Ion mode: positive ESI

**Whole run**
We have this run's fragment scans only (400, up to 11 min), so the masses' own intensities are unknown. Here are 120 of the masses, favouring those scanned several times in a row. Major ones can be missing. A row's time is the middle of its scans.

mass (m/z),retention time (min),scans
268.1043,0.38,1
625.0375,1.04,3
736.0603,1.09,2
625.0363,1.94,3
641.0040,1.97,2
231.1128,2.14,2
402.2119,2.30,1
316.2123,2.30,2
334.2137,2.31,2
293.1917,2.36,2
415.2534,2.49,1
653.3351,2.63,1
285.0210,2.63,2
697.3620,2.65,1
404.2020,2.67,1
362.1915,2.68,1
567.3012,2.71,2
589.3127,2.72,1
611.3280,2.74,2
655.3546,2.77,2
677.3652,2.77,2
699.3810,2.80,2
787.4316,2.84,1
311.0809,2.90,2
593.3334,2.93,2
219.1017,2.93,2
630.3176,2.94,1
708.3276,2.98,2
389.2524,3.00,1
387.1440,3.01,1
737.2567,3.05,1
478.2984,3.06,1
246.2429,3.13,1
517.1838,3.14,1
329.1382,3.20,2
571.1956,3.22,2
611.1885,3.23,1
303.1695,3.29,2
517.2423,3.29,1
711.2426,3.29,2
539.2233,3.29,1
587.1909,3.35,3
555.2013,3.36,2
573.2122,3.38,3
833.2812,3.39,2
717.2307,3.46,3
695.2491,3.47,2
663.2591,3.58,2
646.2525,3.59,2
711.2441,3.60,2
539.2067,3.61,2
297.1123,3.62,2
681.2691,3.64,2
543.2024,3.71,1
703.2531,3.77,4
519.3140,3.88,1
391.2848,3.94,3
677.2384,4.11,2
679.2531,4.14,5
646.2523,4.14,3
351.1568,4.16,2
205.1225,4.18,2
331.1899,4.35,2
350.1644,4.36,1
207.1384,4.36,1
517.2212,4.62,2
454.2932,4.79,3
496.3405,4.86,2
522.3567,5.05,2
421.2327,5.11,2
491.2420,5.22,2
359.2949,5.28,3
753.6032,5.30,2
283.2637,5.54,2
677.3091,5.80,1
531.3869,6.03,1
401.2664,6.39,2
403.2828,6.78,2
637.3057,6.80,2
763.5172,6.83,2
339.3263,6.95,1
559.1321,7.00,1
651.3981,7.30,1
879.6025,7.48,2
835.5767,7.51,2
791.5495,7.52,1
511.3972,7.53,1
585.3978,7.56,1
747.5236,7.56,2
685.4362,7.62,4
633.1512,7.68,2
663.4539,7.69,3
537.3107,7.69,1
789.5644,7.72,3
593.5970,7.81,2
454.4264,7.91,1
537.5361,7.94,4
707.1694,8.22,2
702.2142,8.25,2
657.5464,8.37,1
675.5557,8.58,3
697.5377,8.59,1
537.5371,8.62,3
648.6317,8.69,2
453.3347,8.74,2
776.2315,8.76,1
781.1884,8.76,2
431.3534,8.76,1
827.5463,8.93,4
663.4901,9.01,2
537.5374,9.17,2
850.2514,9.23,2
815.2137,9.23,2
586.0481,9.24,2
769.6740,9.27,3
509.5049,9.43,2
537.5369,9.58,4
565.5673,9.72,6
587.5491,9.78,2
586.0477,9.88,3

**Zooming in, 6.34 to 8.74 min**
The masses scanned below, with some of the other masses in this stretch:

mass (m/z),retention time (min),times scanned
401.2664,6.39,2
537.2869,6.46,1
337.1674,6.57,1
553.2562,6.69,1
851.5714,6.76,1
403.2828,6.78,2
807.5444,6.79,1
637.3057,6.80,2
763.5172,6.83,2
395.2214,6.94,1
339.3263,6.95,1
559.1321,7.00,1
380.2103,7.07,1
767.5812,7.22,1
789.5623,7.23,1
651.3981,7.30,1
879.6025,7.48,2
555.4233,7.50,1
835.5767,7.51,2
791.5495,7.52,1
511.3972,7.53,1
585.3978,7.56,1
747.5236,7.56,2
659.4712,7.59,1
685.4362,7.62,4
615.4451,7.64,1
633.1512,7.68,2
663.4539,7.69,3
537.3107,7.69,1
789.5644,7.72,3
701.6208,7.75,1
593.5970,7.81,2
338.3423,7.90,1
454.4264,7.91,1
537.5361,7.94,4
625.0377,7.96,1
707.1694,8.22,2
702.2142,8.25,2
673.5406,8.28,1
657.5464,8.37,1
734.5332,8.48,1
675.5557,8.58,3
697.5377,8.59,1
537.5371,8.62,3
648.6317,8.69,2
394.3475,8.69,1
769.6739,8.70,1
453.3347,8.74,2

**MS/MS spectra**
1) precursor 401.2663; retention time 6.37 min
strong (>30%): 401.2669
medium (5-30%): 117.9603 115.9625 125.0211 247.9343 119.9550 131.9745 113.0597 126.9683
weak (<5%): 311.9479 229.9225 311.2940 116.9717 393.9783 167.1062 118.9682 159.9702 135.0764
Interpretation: Best ion formula, uncertain: C23H38NaO4+. This scan alone may not settle the call.

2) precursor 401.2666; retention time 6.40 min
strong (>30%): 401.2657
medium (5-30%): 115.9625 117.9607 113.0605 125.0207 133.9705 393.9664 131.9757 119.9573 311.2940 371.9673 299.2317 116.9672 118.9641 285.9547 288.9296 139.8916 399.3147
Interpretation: Best ion formula, uncertain: C23H38NaO4+. This scan alone may not settle the call.

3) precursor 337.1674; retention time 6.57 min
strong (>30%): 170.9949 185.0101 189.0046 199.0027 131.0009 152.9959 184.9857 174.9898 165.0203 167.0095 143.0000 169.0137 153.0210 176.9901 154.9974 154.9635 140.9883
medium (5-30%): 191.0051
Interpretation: Likely metal adduct ion.

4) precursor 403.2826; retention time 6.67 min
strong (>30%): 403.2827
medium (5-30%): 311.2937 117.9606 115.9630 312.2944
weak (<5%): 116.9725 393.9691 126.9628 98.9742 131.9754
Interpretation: Ion formula C23H40NaO4+; adduct and structure open. This scan alone may not settle the call.

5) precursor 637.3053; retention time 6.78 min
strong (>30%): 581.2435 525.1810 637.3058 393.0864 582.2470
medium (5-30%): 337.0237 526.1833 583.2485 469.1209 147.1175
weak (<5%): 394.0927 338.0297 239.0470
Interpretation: Best ion formula, uncertain: C33H51O8P2+.
Assigned peaks: m/z 637.3058 precursor; m/z 581.2435 C29H43O8P2+ loss of C4H8; m/z 525.1810 C25H35O8P2+ loss of C8H16; m/z 393.0864 C15H23O8P2+; m/z 337.0237 C11H15O8P2+; m/z 147.1175 C11H15+
Candidates for C33H50O8P2 [M+H]+, with the chance of each: CC(C)(C)c1ccc(OP2(=O)OCC3(CO2)COP(=O)(Oc2ccc(C(C)(C)C)cc2C(C)(C)C)OC3)c(C(C)(C)C)c1, p=0.47; not listed, p=0.53

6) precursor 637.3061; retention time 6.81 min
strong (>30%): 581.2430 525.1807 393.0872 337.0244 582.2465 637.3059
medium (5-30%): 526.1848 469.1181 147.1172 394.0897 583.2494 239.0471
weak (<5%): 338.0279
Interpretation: Best ion formula, uncertain: C33H51O8P2+.
Assigned peaks: m/z 637.3059 precursor; m/z 581.2430 C29H43O8P2+ loss of C4H8; m/z 525.1807 C25H35O8P2+ loss of C8H16; m/z 469.1181 C21H27O8P2+ loss of C12H24; m/z 393.0872 C15H23O8P2+; m/z 337.0244 C11H15O8P2+; m/z 239.0471 C11H12O4P+; m/z 147.1172 C11H15+
Candidates for C33H50O8P2 [M+H]+, with the chance of each: CC(C)(C)c1ccc(OP2(=O)OCC3(CO2)COP(=O)(Oc2ccc(C(C)(C)C)cc2C(C)(C)C)OC3)c(C(C)(C)C)c1, p=0.47; not listed, p=0.53

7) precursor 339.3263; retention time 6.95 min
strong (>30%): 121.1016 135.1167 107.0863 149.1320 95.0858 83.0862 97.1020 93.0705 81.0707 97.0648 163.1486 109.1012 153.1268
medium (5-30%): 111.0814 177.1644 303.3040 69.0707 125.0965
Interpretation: Ion C22H43O2+, likely [M+H]+ of C22H42O2; structure open.
Assigned peaks: m/z 303.3040 C22H39+ loss of 2 H2O; m/z 177.1644 C13H21+; m/z 163.1486 C12H19+; m/z 153.1268 C10H17O+ loss of C12H26O; m/z 149.1320 C11H17+; m/z 135.1167 C10H15+; m/z 125.0965 C8H13O+; m/z 121.1016 C9H13+; m/z 111.0814 C7H11O+; m/z 109.1012 C8H13+; m/z 107.0863 C8H11+; m/z 97.1020 C7H13+; m/z 97.0648 C6H9O+; m/z 95.0858 C7H11+; m/z 93.0705 C7H9+; m/z 83.0862 C6H11+; m/z 81.0707 C6H9+; m/z 69.0707 C5H9+

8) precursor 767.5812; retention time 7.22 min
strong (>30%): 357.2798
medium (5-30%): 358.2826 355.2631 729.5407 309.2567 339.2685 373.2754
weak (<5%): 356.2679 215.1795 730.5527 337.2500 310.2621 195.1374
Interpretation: Ion C48H79O7+, likely [M+H]+ of C48H78O7; structure open. Likely class: Steroids and steroid derivatives.
Assigned peaks: m/z 373.2754 C24H37O3+; m/z 357.2798 C24H37O2+; m/z 355.2631 C24H35O2+; m/z 339.2685 C24H35O+; m/z 215.1795 C16H23+
Candidates for C48H78O7 [M+H]+, with the chance of each: CC(CCC(=O)OC1CCC2(C)C(CCC3C2CC(O)C2(C)C(C(C)CCC(=O)O)CCC32)C1)C1CCC2C3CCC4CC(O)CCC4(C)C3CC(O)C12C, p=0.11; CC(CCC(=O)OC1CCC2(C)C(C1)CC(O)C1C2CCC2(C)C(C(C)CCC(=O)O)CCC12)C1CCC2C3C(O)CC4CC(O)CCC4(C)C3CCC12C, p=0.05; not listed, p=0.84

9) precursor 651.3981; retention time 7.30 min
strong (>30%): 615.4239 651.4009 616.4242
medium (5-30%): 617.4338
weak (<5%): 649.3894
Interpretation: Ion C35H61ClNaO7+, likely [M+Na]+ of C35H61ClO7; structure open.
Assigned peaks: m/z 651.4009 precursor; m/z 615.4239 C35H60NaO7+ loss of HCl
Candidates for C35H61ClO7 [M+Na]+, with the chance of each: CCC(CCC(C)C1CCC2C3CC(Cl)C4(O)CC(OC5OC(CO)C(O)C(O)C5O)CCC4(C)C3CCC12C)C(C)C, p=0.46; not listed, p=0.54

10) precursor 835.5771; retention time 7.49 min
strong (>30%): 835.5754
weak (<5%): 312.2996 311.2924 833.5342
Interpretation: Best ion formula, uncertain: C42H84NaO14+. This ion alone may not settle the call.

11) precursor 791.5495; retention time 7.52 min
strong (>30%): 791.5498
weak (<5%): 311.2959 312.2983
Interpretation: [M+Na]+ of C40H80O13; a weak lead is CCCCCCCCCCCCCCCCCC(=O)OCCOCCOCCOCCOCCOCCOCCOCCOCCOCCOCCO or something close to it. This ion alone may not settle the call.
Assigned peaks: m/z 791.5498 precursor; m/z 311.2959 C20H39O2+

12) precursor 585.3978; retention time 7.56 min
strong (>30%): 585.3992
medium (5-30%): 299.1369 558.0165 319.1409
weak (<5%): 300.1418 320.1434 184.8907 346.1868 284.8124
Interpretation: Ion formula C30H58NaO9+; adduct and structure open. This scan alone may not settle the call.

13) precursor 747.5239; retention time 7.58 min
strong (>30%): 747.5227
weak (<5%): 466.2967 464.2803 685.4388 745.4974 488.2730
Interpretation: Best ion formula, uncertain: C38H76NaO12+. This scan alone may not settle the call.

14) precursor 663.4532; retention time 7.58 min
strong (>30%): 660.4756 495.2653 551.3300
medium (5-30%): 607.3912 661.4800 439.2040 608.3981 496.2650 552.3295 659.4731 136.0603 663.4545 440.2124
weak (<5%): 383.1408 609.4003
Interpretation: Ion C42H64O4P+, likely [M+H]+ of C42H63O4P; structure open. Likely class: Organic phosphoric acids and derivatives.
Assigned peaks: m/z 663.4545 precursor; m/z 608.3981 C38H57O4P+•; m/z 607.3912 C38H56O4P+ loss of C4H8; m/z 551.3300 C34H48O4P+ loss of C8H16; m/z 495.2653 C30H40O4P+ loss of C12H24; m/z 439.2040 C26H32O4P+; m/z 383.1408 C22H24O4P+
Candidates for C42H63O4P [M+H]+, with the chance of each: Tris(2,4-di-tert-butylphenyl)phosphate, CC(C)(C)c1ccc(OP(=O)(Oc2ccc(C(C)(C)C)cc2C(C)(C)C)Oc2ccc(C(C)(C)C)cc2C(C)(C)C)c(C(C)(C)C)c1, p=0.27; tris(3,5-ditert-butylphenyl) phosphate, CC(C)(C)c1cc(OP(=O)(Oc2cc(C(C)(C)C)cc(C(C)(C)C)c2)Oc2cc(C(C)(C)C)cc(C(C)(C)C)c2)cc(C(C)(C)C)c1, p=0.17; tris(2,5-ditert-butylphenyl) phosphate, CC(C)(C)c1ccc(C(C)(C)C)c(OP(=O)(Oc2cc(C(C)(C)C)ccc2C(C)(C)C)Oc2cc(C(C)(C)C)ccc2C(C)(C)C)c1, p=0.06; tris(3,4-ditert-butylphenyl) phosphate, CC(C)(C)c1ccc(OP(=O)(Oc2ccc(C(C)(C)C)c(C(C)(C)C)c2)Oc2ccc(C(C)(C)C)c(C(C)(C)C)c2)cc1C(C)(C)C, p=0.03; not listed, p=0.47

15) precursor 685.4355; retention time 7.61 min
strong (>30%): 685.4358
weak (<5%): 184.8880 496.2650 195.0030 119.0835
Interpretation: Comes out with scan 14, and together they fit one molecule, C42H63O4P, as [M+H]+ there and [M+Na]+ here. The ion is then C42H63NaO4P+.

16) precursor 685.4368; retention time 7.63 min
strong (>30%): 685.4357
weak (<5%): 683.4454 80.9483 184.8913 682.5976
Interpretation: Elutes with scan 14, and the two masses fit one molecule, C42H63O4P, as [M+H]+ there and [M+Na]+ here. So this ion is probably C42H63NaO4P+.

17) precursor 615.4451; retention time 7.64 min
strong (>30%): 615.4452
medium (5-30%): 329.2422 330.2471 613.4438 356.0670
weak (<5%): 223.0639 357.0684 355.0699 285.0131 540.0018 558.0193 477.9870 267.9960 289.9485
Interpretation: Likely siloxane background ion. This scan alone may not settle the call.

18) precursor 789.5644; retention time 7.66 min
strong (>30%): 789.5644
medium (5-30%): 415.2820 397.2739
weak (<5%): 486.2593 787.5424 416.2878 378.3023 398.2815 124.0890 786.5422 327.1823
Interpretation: [M+Na]+ of C48H78O7; probably CC(CCC(=O)O)C1CCC2C3C(O)CC4CC(OC(=O)CCC(C)C5CCC6C7CCC8CC(O)CCC8(C)C7CC(O)C56C)CCC4(C)C3CCC12C or a near isomer. Likely class: Steroids and steroid derivatives.
Assigned peaks: m/z 789.5644 precursor; m/z 486.2593 C26H39NaO7+•; m/z 415.2820 C24H40NaO4+; m/z 398.2815 C26H38O3+•; m/z 397.2739 C26H37O3+
Candidates for C48H78O7 [M+Na]+, with the chance of each: CC(CCC(=O)O)C1CCC2C3C(O)CC4CC(OC(=O)CCC(C)C5CCC6C7CCC8CC(O)CCC8(C)C7CC(O)C56C)CCC4(C)C3CCC12C, p=0.17; CC(CCC(=O)OC1CCC2(C)C(CCC3C2CC(O)C2(C)C(C(C)CCC(=O)O)CCC32)C1)C1CCC2C3CCC4CC(O)CCC4(C)C3CC(O)C12C, p=0.10; CC(CCC(=O)OC1CCC2(C)C(C1)CC(O)C1C2CCC2(C)C(C(C)CCC(=O)O)CCC12)C1CCC2C3C(O)CC4CC(O)CCC4(C)C3CCC12C, p=0.07; CC(CCC(=O)OC1CC2CC(O)CCC2(C)C2CCC3(C)C(C(C)CCC(=O)O)CCC3C12)C1CCC2C3C(O)CC4CC(O)CCC4(C)C3CCC12C, p=0.04; CC(CCC(=O)OC1CCC2(C)C(CCC3C2CC(O)C2(C)C(C(C)CCC(=O)O)CCC32)C1)C1CCC2C3C(O)CC4CC(O)CCC4(C)C3CCC12C, p=0.03; not listed, p=0.59

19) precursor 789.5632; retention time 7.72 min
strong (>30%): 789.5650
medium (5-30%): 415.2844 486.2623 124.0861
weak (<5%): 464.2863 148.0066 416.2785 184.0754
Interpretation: [M+Na]+ of C48H78O7; probably CC(CCC(=O)O)C1CCC2C3C(O)CC4CC(OC(=O)CCC(C)C5CCC6C7CCC8CC(O)CCC8(C)C7CC(O)C56C)CCC4(C)C3CCC12C or a near isomer. This scan alone may not settle the call.
Assigned peaks: m/z 789.5650 precursor; m/z 486.2623 C28H38O7+•; m/z 415.2844 C26H39O4+
Candidates for C48H78O7 [M+Na]+, with the chance of each: CC(CCC(=O)O)C1CCC2C3C(O)CC4CC(OC(=O)CCC(C)C5CCC6C7CCC8CC(O)CCC8(C)C7CC(O)C56C)CCC4(C)C3CCC12C, p=0.11; CC(CCC(=O)OC1CCC2(C)C(CCC3C2CC(O)C2(C)C(C(C)CCC(=O)O)CCC32)C1)C1CCC2C3CCC4CC(O)CCC4(C)C3CC(O)C12C, p=0.06; CC(CCC(=O)OC1CCC2(C)C(C1)CC(O)C1C2CCC2(C)C(C(C)CCC(=O)O)CCC12)C1CCC2C3C(O)CC4CC(O)CCC4(C)C3CCC12C, p=0.05; not listed, p=0.78

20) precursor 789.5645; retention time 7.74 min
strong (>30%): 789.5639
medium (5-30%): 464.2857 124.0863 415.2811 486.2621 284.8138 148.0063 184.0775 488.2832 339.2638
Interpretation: Best ion formula, uncertain: C48H78NaO7+. This scan alone may not settle the call.

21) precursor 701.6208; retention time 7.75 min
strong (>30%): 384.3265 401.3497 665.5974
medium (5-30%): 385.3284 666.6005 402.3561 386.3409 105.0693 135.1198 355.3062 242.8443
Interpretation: Best ion formula, uncertain: C44H81N2O4+. Likely class: Fatty Acyls.
Assigned peaks: m/z 665.5974 C44H77N2O2+ loss of 2 H2O; m/z 386.3409 C26H44NO+; m/z 384.3265 C26H42NO+; m/z 105.0693 C8H9+
Candidates for C44H80N2O4 [M+H]+, with the chance of each: CCCCCCC(O)CCCCCCCCCCC(=O)NCc1cccc(CNC(=O)CCCCCCCCCCC(O)CCCCCC)c1, p=0.28; CCCCCCC(O)CCCCCCCCCCC(=O)NCc1ccc(CNC(=O)CCCCCCCCCCC(O)CCCCCC)cc1, p=0.17; CCCCCCCC(O)CCCCCCCCCC(=O)NCc1cccc(CNC(=O)CCCCCCCCCC(O)CCCCCCC)c1, p=0.03; not listed, p=0.52

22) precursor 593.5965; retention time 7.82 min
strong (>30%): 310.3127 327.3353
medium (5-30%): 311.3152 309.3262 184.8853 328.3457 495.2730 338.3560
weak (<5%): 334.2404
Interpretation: Best ion formula, uncertain: C38H77N2O2+. This scan alone may not settle the call.

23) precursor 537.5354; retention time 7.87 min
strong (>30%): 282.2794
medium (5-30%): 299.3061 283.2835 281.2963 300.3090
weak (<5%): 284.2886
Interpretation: [M+H]+ of C34H68N2O2; a weak lead is N-[2-(hexadecanoylamino)ethyl]hexadecanamide, CCCCCCCCCCCCCCCC(=O)NCCNC(=O)CCCCCCCCCCCCCCC or something close to it. Likely class: Fatty Acyls.
Assigned peaks: m/z 299.3061 C18H39N2O+; m/z 282.2794 C18H36NO+; m/z 281.2963 C18H37N2+

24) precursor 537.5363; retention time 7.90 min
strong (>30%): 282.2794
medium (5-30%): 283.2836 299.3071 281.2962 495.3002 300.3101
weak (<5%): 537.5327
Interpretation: [M+H]+ of C34H68N2O2; a weak lead is N-[2-(hexadecanoylamino)ethyl]hexadecanamide, CCCCCCCCCCCCCCCC(=O)NCCNC(=O)CCCCCCCCCCCCCCC or something close to it. Likely class: Fatty Acyls.
Assigned peaks: m/z 537.5327 precursor; m/z 282.2794 C18H36NO+; m/z 281.2962 C18H37N2+

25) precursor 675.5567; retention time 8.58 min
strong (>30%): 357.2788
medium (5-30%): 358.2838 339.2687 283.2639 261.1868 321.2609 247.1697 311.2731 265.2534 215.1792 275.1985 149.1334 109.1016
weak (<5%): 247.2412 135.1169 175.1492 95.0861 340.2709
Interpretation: Ion formula C42H75O6+; adduct and structure open. Likely class: Steroids and steroid derivatives.
Assigned peaks: m/z 357.2788 C24H37O2+; m/z 339.2687 C24H35O+; m/z 311.2731 C23H35+; m/z 283.2639 C18H35O2+; m/z 265.2534 C18H33O+; m/z 247.1697 C16H23O2+; m/z 215.1792 C16H23+; m/z 175.1492 C13H19+; m/z 149.1334 C11H17+; m/z 135.1169 C10H15+; m/z 109.1016 C8H13+; m/z 95.0861 C7H11+

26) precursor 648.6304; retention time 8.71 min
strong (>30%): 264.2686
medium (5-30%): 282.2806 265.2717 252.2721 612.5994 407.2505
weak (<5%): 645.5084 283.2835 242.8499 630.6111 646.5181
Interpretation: Lipid: Cer 18:1;O2/24:1 (C42H81NO3, [M+H]+).
Assigned peaks: m/z 264.2686 C18H34N+

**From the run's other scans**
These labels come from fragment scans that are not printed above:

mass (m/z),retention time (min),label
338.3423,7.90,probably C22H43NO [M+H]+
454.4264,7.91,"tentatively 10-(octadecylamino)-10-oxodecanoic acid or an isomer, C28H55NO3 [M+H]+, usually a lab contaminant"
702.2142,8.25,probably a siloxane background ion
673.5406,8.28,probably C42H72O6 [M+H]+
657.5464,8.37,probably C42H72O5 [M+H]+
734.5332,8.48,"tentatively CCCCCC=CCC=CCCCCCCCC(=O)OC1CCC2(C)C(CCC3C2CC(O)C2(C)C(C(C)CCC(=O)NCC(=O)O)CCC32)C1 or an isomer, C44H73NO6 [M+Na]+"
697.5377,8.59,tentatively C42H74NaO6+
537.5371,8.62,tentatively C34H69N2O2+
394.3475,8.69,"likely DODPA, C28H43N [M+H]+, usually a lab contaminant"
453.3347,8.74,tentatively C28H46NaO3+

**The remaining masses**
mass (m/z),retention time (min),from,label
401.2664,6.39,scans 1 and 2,tentatively C23H38NaO4+
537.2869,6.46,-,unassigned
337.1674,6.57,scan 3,probably a metal adduct ion
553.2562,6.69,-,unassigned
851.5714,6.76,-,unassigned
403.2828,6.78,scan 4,probably C23H40NaO4+
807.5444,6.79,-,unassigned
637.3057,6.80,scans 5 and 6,tentatively C33H51O8P2+
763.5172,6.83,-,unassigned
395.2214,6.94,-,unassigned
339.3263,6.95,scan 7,probably C22H42O2 [M+H]+
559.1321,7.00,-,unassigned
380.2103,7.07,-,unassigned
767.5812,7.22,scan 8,probably C48H78O7 [M+H]+
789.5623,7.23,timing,probably [M+Na]+ of the molecule that gives 767.5812 (C48H78O7)
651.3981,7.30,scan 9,probably C35H61ClO7 [M+Na]+
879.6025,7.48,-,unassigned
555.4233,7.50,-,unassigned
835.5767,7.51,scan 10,tentatively C42H84NaO14+
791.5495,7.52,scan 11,"tentatively CCCCCCCCCCCCCCCCCC(=O)OCCOCCOCCOCCOCCOCCOCCOCCOCCOCCOCCO or an isomer, C40H80O13 [M+Na]+, usually a lab contaminant"
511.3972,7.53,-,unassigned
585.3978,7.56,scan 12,probably C30H58NaO9+
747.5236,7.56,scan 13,tentatively C38H76NaO12+
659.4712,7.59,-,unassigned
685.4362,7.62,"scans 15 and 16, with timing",probably [M+Na]+ of the molecule that gives 663.4539 (C42H63O4P)
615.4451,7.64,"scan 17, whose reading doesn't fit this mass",unassigned
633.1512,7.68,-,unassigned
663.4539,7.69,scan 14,probably C42H63O4P [M+H]+
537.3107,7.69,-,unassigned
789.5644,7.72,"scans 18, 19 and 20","likely CC(CCC(=O)O)C1CCC2C3C(O)CC4CC(OC(=O)CCC(C)C5CCC6C7CCC8CC(O)CCC8(C)C7CC(O)C56C)CCC4(C)C3CCC12C or an isomer, C48H78O7 [M+Na]+"
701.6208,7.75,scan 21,tentatively C44H81N2O4+
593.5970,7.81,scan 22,tentatively C38H77N2O2+
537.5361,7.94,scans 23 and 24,"tentatively N-[2-(hexadecanoylamino)ethyl]hexadecanamide or an isomer, C34H68N2O2 [M+H]+, usually a lab contaminant"
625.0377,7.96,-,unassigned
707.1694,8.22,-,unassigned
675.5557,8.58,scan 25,C42H75O6+
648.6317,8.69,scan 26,"Cer 18:1;O2/24:1, C42H81NO3 [M+H]+"
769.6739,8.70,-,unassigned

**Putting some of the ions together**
- At 7.22 min, 2 masses probably come from one molecule, C48H78O7: 767.5812 [M+H]+ and 789.5623 [M+Na]+.
- At 7.69 min, 2 masses probably come from one molecule, C42H63O4P: 663.4539 [M+H]+ and 685.4362 [M+Na]+.